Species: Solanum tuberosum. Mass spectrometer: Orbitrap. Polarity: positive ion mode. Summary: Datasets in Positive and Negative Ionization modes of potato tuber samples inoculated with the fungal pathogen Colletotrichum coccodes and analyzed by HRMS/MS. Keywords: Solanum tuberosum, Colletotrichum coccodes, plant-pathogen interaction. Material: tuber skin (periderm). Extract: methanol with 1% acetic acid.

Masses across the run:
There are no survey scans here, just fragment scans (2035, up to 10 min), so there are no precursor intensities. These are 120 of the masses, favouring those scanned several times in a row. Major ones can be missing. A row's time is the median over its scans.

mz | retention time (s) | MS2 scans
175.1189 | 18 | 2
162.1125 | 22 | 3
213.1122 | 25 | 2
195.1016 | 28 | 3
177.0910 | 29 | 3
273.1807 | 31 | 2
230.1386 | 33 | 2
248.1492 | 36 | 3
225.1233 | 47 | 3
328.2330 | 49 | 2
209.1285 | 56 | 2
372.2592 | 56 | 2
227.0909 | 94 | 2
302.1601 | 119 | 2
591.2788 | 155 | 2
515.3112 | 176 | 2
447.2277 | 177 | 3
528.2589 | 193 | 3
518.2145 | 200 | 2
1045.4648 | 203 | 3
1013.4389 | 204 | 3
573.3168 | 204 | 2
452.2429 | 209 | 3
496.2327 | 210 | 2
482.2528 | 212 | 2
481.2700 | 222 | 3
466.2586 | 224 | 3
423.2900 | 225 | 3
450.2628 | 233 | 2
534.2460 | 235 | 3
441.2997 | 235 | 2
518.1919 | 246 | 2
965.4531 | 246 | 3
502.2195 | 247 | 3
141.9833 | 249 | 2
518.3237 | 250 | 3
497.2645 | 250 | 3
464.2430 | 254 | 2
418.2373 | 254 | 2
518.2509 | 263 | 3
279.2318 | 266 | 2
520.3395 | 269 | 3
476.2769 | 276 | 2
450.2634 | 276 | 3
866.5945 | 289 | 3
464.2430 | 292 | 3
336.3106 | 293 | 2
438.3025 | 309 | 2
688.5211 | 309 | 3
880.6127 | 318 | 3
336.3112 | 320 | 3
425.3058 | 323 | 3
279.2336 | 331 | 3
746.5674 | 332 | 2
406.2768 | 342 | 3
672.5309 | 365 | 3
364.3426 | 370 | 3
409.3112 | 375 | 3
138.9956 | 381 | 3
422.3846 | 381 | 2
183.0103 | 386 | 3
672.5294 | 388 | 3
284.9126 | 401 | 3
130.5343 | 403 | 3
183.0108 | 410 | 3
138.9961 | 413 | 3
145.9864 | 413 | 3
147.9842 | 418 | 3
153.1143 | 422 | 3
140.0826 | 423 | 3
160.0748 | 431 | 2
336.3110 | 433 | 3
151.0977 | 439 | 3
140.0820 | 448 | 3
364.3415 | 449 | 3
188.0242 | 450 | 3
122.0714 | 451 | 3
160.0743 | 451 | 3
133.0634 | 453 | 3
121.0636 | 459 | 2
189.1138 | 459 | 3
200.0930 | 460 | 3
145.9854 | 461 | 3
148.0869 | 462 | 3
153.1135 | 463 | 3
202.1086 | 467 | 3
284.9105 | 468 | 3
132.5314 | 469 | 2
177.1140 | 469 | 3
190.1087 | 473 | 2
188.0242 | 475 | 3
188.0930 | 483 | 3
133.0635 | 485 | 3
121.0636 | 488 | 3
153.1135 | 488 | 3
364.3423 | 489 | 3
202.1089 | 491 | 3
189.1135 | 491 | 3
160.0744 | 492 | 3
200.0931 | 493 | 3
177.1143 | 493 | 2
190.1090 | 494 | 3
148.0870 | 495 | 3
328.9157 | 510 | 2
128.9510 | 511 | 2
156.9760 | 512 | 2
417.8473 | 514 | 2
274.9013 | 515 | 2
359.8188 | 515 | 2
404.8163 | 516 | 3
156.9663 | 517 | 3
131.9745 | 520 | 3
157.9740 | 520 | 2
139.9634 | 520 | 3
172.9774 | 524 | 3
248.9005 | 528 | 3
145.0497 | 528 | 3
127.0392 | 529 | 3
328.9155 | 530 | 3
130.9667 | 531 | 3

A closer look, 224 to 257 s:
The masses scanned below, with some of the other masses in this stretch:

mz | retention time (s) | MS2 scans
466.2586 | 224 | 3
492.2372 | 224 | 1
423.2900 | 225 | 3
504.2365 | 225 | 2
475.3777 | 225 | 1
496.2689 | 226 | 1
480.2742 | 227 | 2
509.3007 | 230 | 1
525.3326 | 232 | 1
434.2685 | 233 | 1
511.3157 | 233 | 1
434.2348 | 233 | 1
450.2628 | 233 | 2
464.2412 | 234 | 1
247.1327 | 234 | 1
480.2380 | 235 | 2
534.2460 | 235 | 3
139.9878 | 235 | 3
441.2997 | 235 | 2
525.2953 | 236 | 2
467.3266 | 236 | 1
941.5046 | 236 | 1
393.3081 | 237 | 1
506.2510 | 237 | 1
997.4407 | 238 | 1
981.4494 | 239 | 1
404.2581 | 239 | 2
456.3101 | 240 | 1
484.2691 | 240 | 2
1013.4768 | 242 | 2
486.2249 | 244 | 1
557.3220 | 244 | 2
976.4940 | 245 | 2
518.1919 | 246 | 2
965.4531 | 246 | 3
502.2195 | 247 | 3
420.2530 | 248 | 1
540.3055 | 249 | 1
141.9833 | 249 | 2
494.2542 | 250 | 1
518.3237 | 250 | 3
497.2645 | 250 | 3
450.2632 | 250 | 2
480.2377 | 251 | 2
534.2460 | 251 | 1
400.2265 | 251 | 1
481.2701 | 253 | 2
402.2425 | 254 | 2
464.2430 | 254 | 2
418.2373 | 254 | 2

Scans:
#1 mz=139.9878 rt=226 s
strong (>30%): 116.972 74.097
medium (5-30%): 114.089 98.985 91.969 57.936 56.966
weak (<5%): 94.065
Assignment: Likely inorganic or metal-containing ion. (p = 0.80)

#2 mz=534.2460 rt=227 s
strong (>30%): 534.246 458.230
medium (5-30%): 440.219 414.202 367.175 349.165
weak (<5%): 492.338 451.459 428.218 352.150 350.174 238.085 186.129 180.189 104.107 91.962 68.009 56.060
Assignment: C29H37NNaO7+; most likely C29H37NO7 as [M+Na]+. No structure assigned. This scan alone may not settle the call. (p = 0.85).
Assigned peaks:
- 534.246 C29H37NNaO7+ precursor
- 458.230 C27H33NNaO4+ loss of C2H4O3
- 440.219 C27H31NNaO3+ loss of C2H6O4
- 414.202 C22H31NaO6+•
- 349.165 C19H25O6+
- 238.085 C13H13NNaO2+

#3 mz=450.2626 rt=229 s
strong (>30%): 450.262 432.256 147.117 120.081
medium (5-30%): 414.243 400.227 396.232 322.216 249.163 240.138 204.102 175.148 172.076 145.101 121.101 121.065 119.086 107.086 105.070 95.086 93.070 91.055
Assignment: Losses from the precursor: 2 H2O to 414.243, 3 H2O to 396.232. Small ions: 147.117 C11H15+, 145.101 C11H13+, 121.101 C9H13+, 121.065 C8H9O+, 120.081 C8H10N+, 119.086 C9H11+, 107.086 C8H11+, 105.070 C8H9+, 95.086 C7H11+, 93.070 C7H9+, 91.055 C7H7+. Commonly read as 120.081 (phenylalanine immonium), 91.055 (benzyl or tropylium), though other structures fit. No confident formula. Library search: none.

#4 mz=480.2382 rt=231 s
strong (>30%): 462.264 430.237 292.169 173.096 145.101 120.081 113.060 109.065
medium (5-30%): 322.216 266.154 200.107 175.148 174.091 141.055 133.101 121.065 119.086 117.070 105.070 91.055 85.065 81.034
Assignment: Tentative composition C28H34NO6+. (p = 0.76).
Assigned peaks:
- 322.216 C22H28NO+
- 292.169 C20H22NO+
- 266.154 C18H20NO+
- 200.107 C13H14NO+
- 175.148 C13H19+
- 174.091 C11H12NO+
- 173.096 C12H13O+
- 145.101 C11H13+
- 141.055 C7H9O3+
- 133.101 C10H13+
- 121.065 C8H9O+
- 120.081 C8H10N+
- 119.086 C9H11+
- 117.070 C9H9+
- 113.060 C6H9O2+
- 109.065 C7H9O+
- 105.070 C8H9+
- 91.055 C7H7+
- 85.065 C5H9O+
- 81.034 C5H5O+

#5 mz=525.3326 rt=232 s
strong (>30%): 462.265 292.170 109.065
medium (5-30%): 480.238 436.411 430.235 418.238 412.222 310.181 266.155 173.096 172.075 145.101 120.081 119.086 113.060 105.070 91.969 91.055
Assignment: C31H45N2O5+; most likely C31H41NO5 as [M+NH4]+. No structure assigned. (p = 0.74).
Assigned peaks:
- 462.265 C29H36NO4+
- 310.181 C20H24NO2+
- 292.170 C20H22NO+
- 266.155 C18H20NO+
- 173.096 C12H13O+
- 145.101 C11H13+
- 120.081 C8H10N+
- 119.086 C9H11+
- 113.060 C6H9O2+
- 109.065 C7H9O+
- 105.070 C8H9+
- 91.055 C7H7+

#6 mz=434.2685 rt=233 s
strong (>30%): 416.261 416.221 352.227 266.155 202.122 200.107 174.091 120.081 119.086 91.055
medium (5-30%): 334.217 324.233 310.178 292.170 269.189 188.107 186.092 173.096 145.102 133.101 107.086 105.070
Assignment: Tentative composition C28H36NO3+. (p = 0.83).
Assigned peaks:
- 416.261 C28H34NO2+ loss of H2O
- 352.227 C23H30NO2+ loss of C5H6O
- 334.217 C23H28NO+
- 324.233 C22H30NO+
- 292.170 C20H22NO+
- 266.155 C18H20NO+
- 202.122 C13H16NO+
- 200.107 C13H14NO+
- 188.107 C12H14NO+
- 186.092 C12H12NO+
- 174.091 C11H12NO+
- 173.096 C12H13O+
- 145.102 C11H13+
- 133.101 C10H13+
- 120.081 C8H10N+
- 119.086 C9H11+
- 107.086 C8H11+
- 105.070 C8H9+
- 91.055 C7H7+

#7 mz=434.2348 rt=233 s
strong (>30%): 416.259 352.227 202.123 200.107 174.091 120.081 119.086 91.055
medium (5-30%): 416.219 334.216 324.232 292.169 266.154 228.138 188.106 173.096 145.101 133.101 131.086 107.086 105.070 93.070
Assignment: Small ions: 145.101 C11H13+, 133.101 C10H13+, 131.086 C10H11+, 120.081 C8H10N+, 119.086 C9H11+, 107.086 C8H11+, 105.070 C8H9+, 93.070 C7H9+, 91.055 C7H7+. Commonly read as 120.081 (phenylalanine immonium), 91.055 (benzyl or tropylium), though other structures fit. No confident formula. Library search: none.

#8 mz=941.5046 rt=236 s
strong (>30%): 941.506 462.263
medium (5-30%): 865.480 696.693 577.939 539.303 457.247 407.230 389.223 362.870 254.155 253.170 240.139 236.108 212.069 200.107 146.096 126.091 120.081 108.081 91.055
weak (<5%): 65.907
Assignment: Small ions: 146.096 C10H12N+, 120.081 C8H10N+, 108.081 C7H10N+, 91.055 C7H7+. Commonly read as 120.081 (phenylalanine immonium), 91.055 (benzyl or tropylium), though other structures fit. No confident formula. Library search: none.

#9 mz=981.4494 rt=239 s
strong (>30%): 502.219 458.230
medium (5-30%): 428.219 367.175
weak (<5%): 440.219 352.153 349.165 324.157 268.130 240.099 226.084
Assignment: Ion formula C56H66N2NaO12+; adduct and structure open. (p = 0.97).
Assigned peaks:
- 458.230 C27H33NNaO4+
- 440.219 C27H31NNaO3+
- 428.219 C26H31NNaO3+

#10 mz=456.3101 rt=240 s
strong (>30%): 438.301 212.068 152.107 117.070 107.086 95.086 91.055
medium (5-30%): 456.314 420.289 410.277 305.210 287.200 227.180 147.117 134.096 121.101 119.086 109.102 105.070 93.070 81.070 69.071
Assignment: Ion formula C28H42NO4+; adduct and structure open. (p = 0.99).
Assigned peaks:
- 456.314 C28H42NO4+ precursor
- 438.301 C28H40NO3+ loss of H2O
- 420.289 C28H38NO2+ loss of 2 H2O
- 227.180 C17H23+
- 152.107 C9H14NO+
- 147.117 C11H15+
- 134.096 C9H12N+
- 121.101 C9H13+
- 119.086 C9H11+
- 117.070 C9H9+
- 109.102 C8H13+
- 107.086 C8H11+
- 105.070 C8H9+
- 95.086 C7H11+
- 93.070 C7H9+
- 91.055 C7H7+
- 81.070 C6H9+
- 69.071 C5H9+

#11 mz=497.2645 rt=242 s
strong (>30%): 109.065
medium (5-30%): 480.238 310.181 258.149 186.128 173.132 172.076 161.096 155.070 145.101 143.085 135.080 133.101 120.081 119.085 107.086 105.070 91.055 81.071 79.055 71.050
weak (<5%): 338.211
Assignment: C28H37N2O6+; most likely C28H33NO6 as [M+NH4]+. No structure assigned. (p = 0.98).
Possible structures for C28H33NO6 [M+NH4]+ (probability):
- 0.28 CC1C=COC(=O)OC23C(O)=NC(Cc4ccccc4)C2C(C)C2(C)OC2C3C=CCC(C)C1=O
- 0.72 something else
Assigned peaks:
- 480.238 C28H34NO6+ loss of NH3
- 310.181 C20H24NO2+
- 258.149 C16H20NO2+
- 186.128 C13H16N+
- 173.132 C13H17+
- 172.076 C11H10NO+
- 161.096 C11H13O+
- 155.070 C8H11O3+
- 145.101 C11H13+
- 143.085 C11H11+
- 135.080 C9H11O+
- 133.101 C10H13+
- 120.081 C8H10N+
- 119.085 C9H11+
- 109.065 C7H9O+
- 107.086 C8H11+
- 105.070 C8H9+
- 91.055 C7H7+
- 81.071 C6H9+
- 79.055 C6H7+
- 71.050 C4H7O+

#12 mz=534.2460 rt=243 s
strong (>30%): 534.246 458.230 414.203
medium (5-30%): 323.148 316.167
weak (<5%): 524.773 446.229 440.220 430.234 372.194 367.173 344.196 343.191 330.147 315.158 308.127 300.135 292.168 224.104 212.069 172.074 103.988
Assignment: C29H37NNaO7+; most likely C29H37NO7 as [M+Na]+. No structure assigned. (p = 0.98).
Assigned peaks:
- 534.246 C29H37NNaO7+ precursor
- 458.230 C27H33NNaO4+ loss of C2H4O3
- 414.203 C25H29NNaO3+
- 330.147 C20H21NNaO2+
- 323.148 C15H24NaO6+
- 316.167 C20H23NNaO+

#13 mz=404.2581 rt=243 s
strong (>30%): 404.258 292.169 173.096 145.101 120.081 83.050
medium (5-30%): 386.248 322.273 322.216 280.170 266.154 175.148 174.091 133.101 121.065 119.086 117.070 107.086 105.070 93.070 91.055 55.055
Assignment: Ion formula C27H34NO2+; adduct and structure open. Possibly formed in the source. (p = 0.93).
Assigned peaks:
- 404.258 C27H34NO2+ precursor
- 386.248 C27H32NO+ loss of H2O
- 322.216 C22H28NO+ loss of C5H6O
- 292.169 C20H22NO+
- 280.170 C19H22NO+
- 266.154 C18H20NO+
- 175.148 C13H19+
- 174.091 C11H12NO+
- 173.096 C12H13O+
- 145.101 C11H13+
- 133.101 C10H13+
- 121.065 C8H9O+
- 120.081 C8H10N+
- 119.086 C9H11+
- 117.070 C9H9+
- 107.086 C8H11+
- 105.070 C8H9+
- 93.070 C7H9+
- 91.055 C7H7+
- 83.050 C5H7O+
- 55.055 C4H7+

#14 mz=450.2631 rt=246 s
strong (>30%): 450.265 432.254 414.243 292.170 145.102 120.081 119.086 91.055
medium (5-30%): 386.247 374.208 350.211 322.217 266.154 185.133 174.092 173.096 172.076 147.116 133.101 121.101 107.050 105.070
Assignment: Ion formula C28H36NO4+; adduct and structure open. (p = 1.00).
Assigned peaks:
- 450.265 C28H36NO4+ precursor
- 432.254 C28H34NO3+ loss of H2O
- 414.243 C28H32NO2+ loss of 2 H2O
- 386.247 C24H34O4+•
- 350.211 C23H28NO2+
- 322.217 C22H28NO+
- 292.170 C20H22NO+
- 266.154 C18H20NO+
- 185.133 C14H17+
- 174.092 C11H12NO+
- 173.096 C12H13O+
- 172.076 C11H10NO+
- 147.116 C11H15+
- 145.102 C11H13+
- 133.101 C10H13+
- 121.101 C9H13+
- 120.081 C8H10N+
- 119.086 C9H11+
- 107.050 C7H7O+
- 105.070 C8H9+
- 91.055 C7H7+

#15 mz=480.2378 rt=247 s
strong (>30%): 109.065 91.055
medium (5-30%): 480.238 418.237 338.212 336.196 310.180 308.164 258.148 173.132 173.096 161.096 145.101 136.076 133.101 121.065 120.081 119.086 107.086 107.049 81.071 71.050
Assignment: Appears at about the same time as scan 11, and the two masses fit one molecule, C28H33NO6, as [M+NH4]+ there and [M+H]+ here. That would make the ion C28H34NO6+.
Assigned peaks:
- 480.238 C28H34NO6+ precursor
- 418.237 C27H32NO3+ loss of CH2O3
- 338.212 C22H28NO2+
- 336.196 C22H26NO2+
- 310.180 C20H24NO2+
- 173.132 C13H17+
- 173.096 C12H13O+
- 161.096 C11H13O+
- 145.101 C11H13+
- 136.076 C8H10NO+
- 133.101 C10H13+
- 121.065 C8H9O+
- 120.081 C8H10N+
- 119.086 C9H11+
- 109.065 C7H9O+
- 107.086 C8H11+
- 107.049 C7H7O+
- 91.055 C7H7+
- 81.071 C6H9+
- 71.050 C4H7O+

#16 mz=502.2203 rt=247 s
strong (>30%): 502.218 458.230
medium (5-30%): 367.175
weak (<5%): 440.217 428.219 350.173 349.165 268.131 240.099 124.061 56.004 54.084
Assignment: Appears at about the same time as scan 11, and together they fit one molecule, C28H33NO6, as [M+NH4]+ there and [M+Na]+ here. The ion is then C28H33NNaO6+.
Assigned peaks:
- 502.218 C28H33NNaO6+ precursor
- 458.230 C27H33NNaO4+ loss of CO2
- 367.175 C20H26NNaO4+•
- 349.165 C19H25O6+
- 268.131 C15H19NNaO2+

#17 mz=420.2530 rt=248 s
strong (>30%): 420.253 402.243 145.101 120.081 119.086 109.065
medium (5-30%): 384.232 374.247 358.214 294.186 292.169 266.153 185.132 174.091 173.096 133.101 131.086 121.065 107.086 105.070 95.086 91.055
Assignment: Ion formula C27H34NO3+; adduct and structure open. (p = 0.98).
Assigned peaks:
- 420.253 C27H34NO3+ precursor
- 402.243 C27H32NO2+ loss of H2O
- 384.232 C27H30NO+ loss of 2 H2O
- 294.186 C20H24NO+
- 185.132 C14H17+
- 174.091 C11H12NO+
- 173.096 C12H13O+
- 145.101 C11H13+
- 133.101 C10H13+
- 131.086 C10H11+
- 121.065 C8H9O+
- 120.081 C8H10N+
- 119.086 C9H11+
- 109.065 C7H9O+
- 107.086 C8H11+
- 105.070 C8H9+
- 95.086 C7H11+
- 91.055 C7H7+

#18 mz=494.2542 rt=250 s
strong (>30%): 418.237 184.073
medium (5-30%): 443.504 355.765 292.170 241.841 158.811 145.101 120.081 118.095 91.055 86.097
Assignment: Tentative formulas, best first: C29H36NO6+ 0.68. Under C29H36NO6+: assigned product ions: 292.170 C20H22NO+, 145.101 C11H13+, 120.081 C8H10N+, 91.055 C7H7+, 86.097 C5H12N+. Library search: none.

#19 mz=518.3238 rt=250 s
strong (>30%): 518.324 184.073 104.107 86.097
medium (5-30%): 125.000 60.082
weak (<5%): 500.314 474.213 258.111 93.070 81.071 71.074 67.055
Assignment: Level 3: LPC 18:3 | C26H48NO7P | [M+H]+.
Assigned peaks:
- 518.324 C26H49NO7P+ precursor
- 500.314 C26H47NO6P+ loss of H2O
- 184.073 C5H15NO4P+
- 125.000 C2H6O4P+
- 104.107 C5H14NO+
- 86.097 C5H12N+
- 60.082 C3H10N+

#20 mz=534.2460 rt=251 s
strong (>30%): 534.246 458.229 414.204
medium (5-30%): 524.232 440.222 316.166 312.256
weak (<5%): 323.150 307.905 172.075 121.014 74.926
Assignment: C29H37NNaO7+; most likely C29H37NO7 as [M+Na]+. No structure assigned. (p = 0.97).
Assigned peaks:
- 534.246 C29H37NNaO7+ precursor
- 458.229 C27H33NNaO4+ loss of C2H4O3
- 414.204 C25H29NNaO3+
- 323.150 C17H23O6+
- 172.075 C11H10NO+
- 121.014 C3H5O5+

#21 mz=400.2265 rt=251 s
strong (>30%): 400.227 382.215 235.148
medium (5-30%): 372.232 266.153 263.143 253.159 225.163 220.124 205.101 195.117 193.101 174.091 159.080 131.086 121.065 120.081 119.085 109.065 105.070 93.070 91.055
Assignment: Ion formula C27H30NO2+; adduct and structure open. (p = 0.96).
Assigned peaks:
- 400.227 C27H30NO2+ precursor
- 372.232 C26H30NO+ loss of CO
- 263.143 C19H19O+
- 253.159 C18H21O+
- 235.148 C18H19+
- 220.124 C17H16+•
- 205.101 C16H13+
- 195.117 C15H15+
- 193.101 C15H13+
- 174.091 C11H12NO+
- 159.080 C11H11O+
- 131.086 C10H11+
- 121.065 C8H9O+
- 120.081 C8H10N+
- 119.085 C9H11+
- 109.065 C7H9O+
- 105.070 C8H9+
- 93.070 C7H9+
- 91.055 C7H7+

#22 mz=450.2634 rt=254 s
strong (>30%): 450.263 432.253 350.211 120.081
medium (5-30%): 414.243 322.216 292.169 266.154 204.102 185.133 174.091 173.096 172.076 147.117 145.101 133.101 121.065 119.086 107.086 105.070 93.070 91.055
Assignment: Ion formula C28H36NO4+; adduct and structure open. (p = 1.00).
Assigned peaks:
- 450.263 C28H36NO4+ precursor
- 432.253 C28H34NO3+ loss of H2O
- 414.243 C28H32NO2+ loss of 2 H2O
- 350.211 C23H28NO2+
- 322.216 C19H30O4+•
- 292.169 C17H24O4+•
- 266.154 C18H20NO+
- 204.102 C12H14NO2+
- 185.133 C14H17+
- 174.091 C11H12NO+
- 173.096 C12H13O+
- 172.076 C11H10NO+
- 147.117 C11H15+
- 145.101 C11H13+
- 133.101 C10H13+
- 121.065 C8H9O+
- 120.081 C8H10N+
- 119.086 C9H11+
- 107.086 C8H11+
- 105.070 C8H9+
- 93.070 C7H9+
- 91.055 C7H7+

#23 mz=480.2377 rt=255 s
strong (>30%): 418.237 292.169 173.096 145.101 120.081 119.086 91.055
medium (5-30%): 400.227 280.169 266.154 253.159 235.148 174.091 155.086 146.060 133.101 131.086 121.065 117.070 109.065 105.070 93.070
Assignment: This mass peaks at the same time as that of scan 11, and together they fit one molecule, C28H33NO6, as [M+NH4]+ there and [M+H]+ here. The ion is then C28H34NO6+.
Possible structures for C28H33NO6 [M+H]+ (probability):
- 0.06 CC1=CC2C=CCC(C)C(=O)C(C)(O)C=COC(=O)OC23C(=O)NC(Cc2ccccc2)C3C1C (in silico)
- 0.04 C=C1C(C)C2C(Cc3ccccc3)NC(=O)C23OC(=O)OCC=C(C)C(=O)C(C)CC=CC3C1O (in silico)
- 0.90 something else
Assigned peaks:
- 418.237 C27H32NO3+ loss of CH2O3
- 400.227 C27H30NO2+ loss of CH4O4
- 292.169 C20H22NO+
- 266.154 C18H20NO+
- 253.159 C18H21O+
- 235.148 C18H19+
- 174.091 C11H12NO+
- 173.096 C12H13O+
- 155.086 C12H11+
- 146.060 C9H8NO+
- 145.101 C11H13+
- 133.101 C10H13+
- 131.086 C10H11+
- 121.065 C8H9O+
- 120.081 C8H10N+
- 119.086 C9H11+
- 117.070 C9H9+
- 109.065 C7H9O+
- 105.070 C8H9+
- 93.070 C7H9+
- 91.055 C7H7+

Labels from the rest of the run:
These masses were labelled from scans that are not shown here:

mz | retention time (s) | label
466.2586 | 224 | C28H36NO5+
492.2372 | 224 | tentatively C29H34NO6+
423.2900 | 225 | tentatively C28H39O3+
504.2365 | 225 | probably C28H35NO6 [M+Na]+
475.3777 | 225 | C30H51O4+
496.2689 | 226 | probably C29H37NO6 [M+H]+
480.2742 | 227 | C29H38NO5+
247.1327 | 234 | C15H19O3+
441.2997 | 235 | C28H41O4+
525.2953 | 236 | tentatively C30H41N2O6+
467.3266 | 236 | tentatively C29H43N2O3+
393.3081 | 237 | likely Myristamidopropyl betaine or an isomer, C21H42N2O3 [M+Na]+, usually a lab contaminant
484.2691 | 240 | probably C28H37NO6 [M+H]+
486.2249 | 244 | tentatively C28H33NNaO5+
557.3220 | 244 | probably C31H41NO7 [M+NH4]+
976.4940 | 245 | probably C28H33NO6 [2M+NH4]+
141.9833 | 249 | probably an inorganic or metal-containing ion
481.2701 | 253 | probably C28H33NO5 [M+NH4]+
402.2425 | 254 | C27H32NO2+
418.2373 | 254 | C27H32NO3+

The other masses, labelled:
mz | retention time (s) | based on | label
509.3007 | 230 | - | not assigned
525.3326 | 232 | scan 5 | probably C31H41NO5 [M+NH4]+
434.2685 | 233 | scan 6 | tentatively C28H36NO3+
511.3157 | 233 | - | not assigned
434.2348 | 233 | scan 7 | not assigned
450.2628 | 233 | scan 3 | not assigned
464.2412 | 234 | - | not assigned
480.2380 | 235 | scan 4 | tentatively C28H34NO6+
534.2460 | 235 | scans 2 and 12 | probably C29H37NO7 [M+Na]+
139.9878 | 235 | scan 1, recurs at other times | probably an inorganic or metal-containing ion (perhaps background, or a peak's tail)
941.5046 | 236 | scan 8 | not assigned
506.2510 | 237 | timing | probably [M+Na]+ of the molecule that gives 484.2691 (C28H37NO6)
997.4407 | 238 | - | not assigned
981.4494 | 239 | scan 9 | C56H66N2NaO12+
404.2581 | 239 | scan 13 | C27H34NO2+
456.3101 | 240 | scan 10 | C28H42NO4+
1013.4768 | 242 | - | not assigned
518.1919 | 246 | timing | probably [M+K]+ of the molecule that gives 480.2377 (C28H33NO6)
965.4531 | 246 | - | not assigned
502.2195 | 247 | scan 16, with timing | probably [M+Na]+ of the molecule that gives 480.2377 (C28H33NO6)
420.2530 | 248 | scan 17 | C27H34NO3+
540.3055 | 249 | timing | probably [M+Na]+ of the molecule that gives 518.3237 (LPC 18:3)
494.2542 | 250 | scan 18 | not assigned
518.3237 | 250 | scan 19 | LPC 18:3, C26H48NO7P [M+H]+
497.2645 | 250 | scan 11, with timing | probably [M+NH4]+ of the molecule that gives 480.2377 (C28H33NO6)
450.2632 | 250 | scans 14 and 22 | C28H36NO4+
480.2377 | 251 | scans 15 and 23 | probably C28H33NO6 [M+H]+
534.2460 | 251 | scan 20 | probably C29H37NO7 [M+Na]+
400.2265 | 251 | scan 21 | C27H30NO2+
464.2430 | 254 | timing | probably [M+H]+ of the molecule that gives 481.2701 (C28H33NO5)

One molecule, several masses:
- At 240 s, 2 masses probably come from one molecule, C28H37NO6: 484.2691 [M+H]+ and 506.2510 [M+Na]+.
- At 250 s, 2 masses probably come from one molecule, LPC 18:3 (C26H48NO7P): 518.3237 [M+H]+ and 540.3055 [M+Na]+.
- At 251 s, 4 masses probably come from one molecule, C28H33NO6: 480.2377 [M+H]+, 502.2195 [M+Na]+, 497.2645 [M+NH4]+ and 518.1919 [M+K]+.
- At 253 s, 2 masses probably come from one molecule, C28H33NO5: 481.2701 [M+NH4]+ and 464.2430 [M+H]+.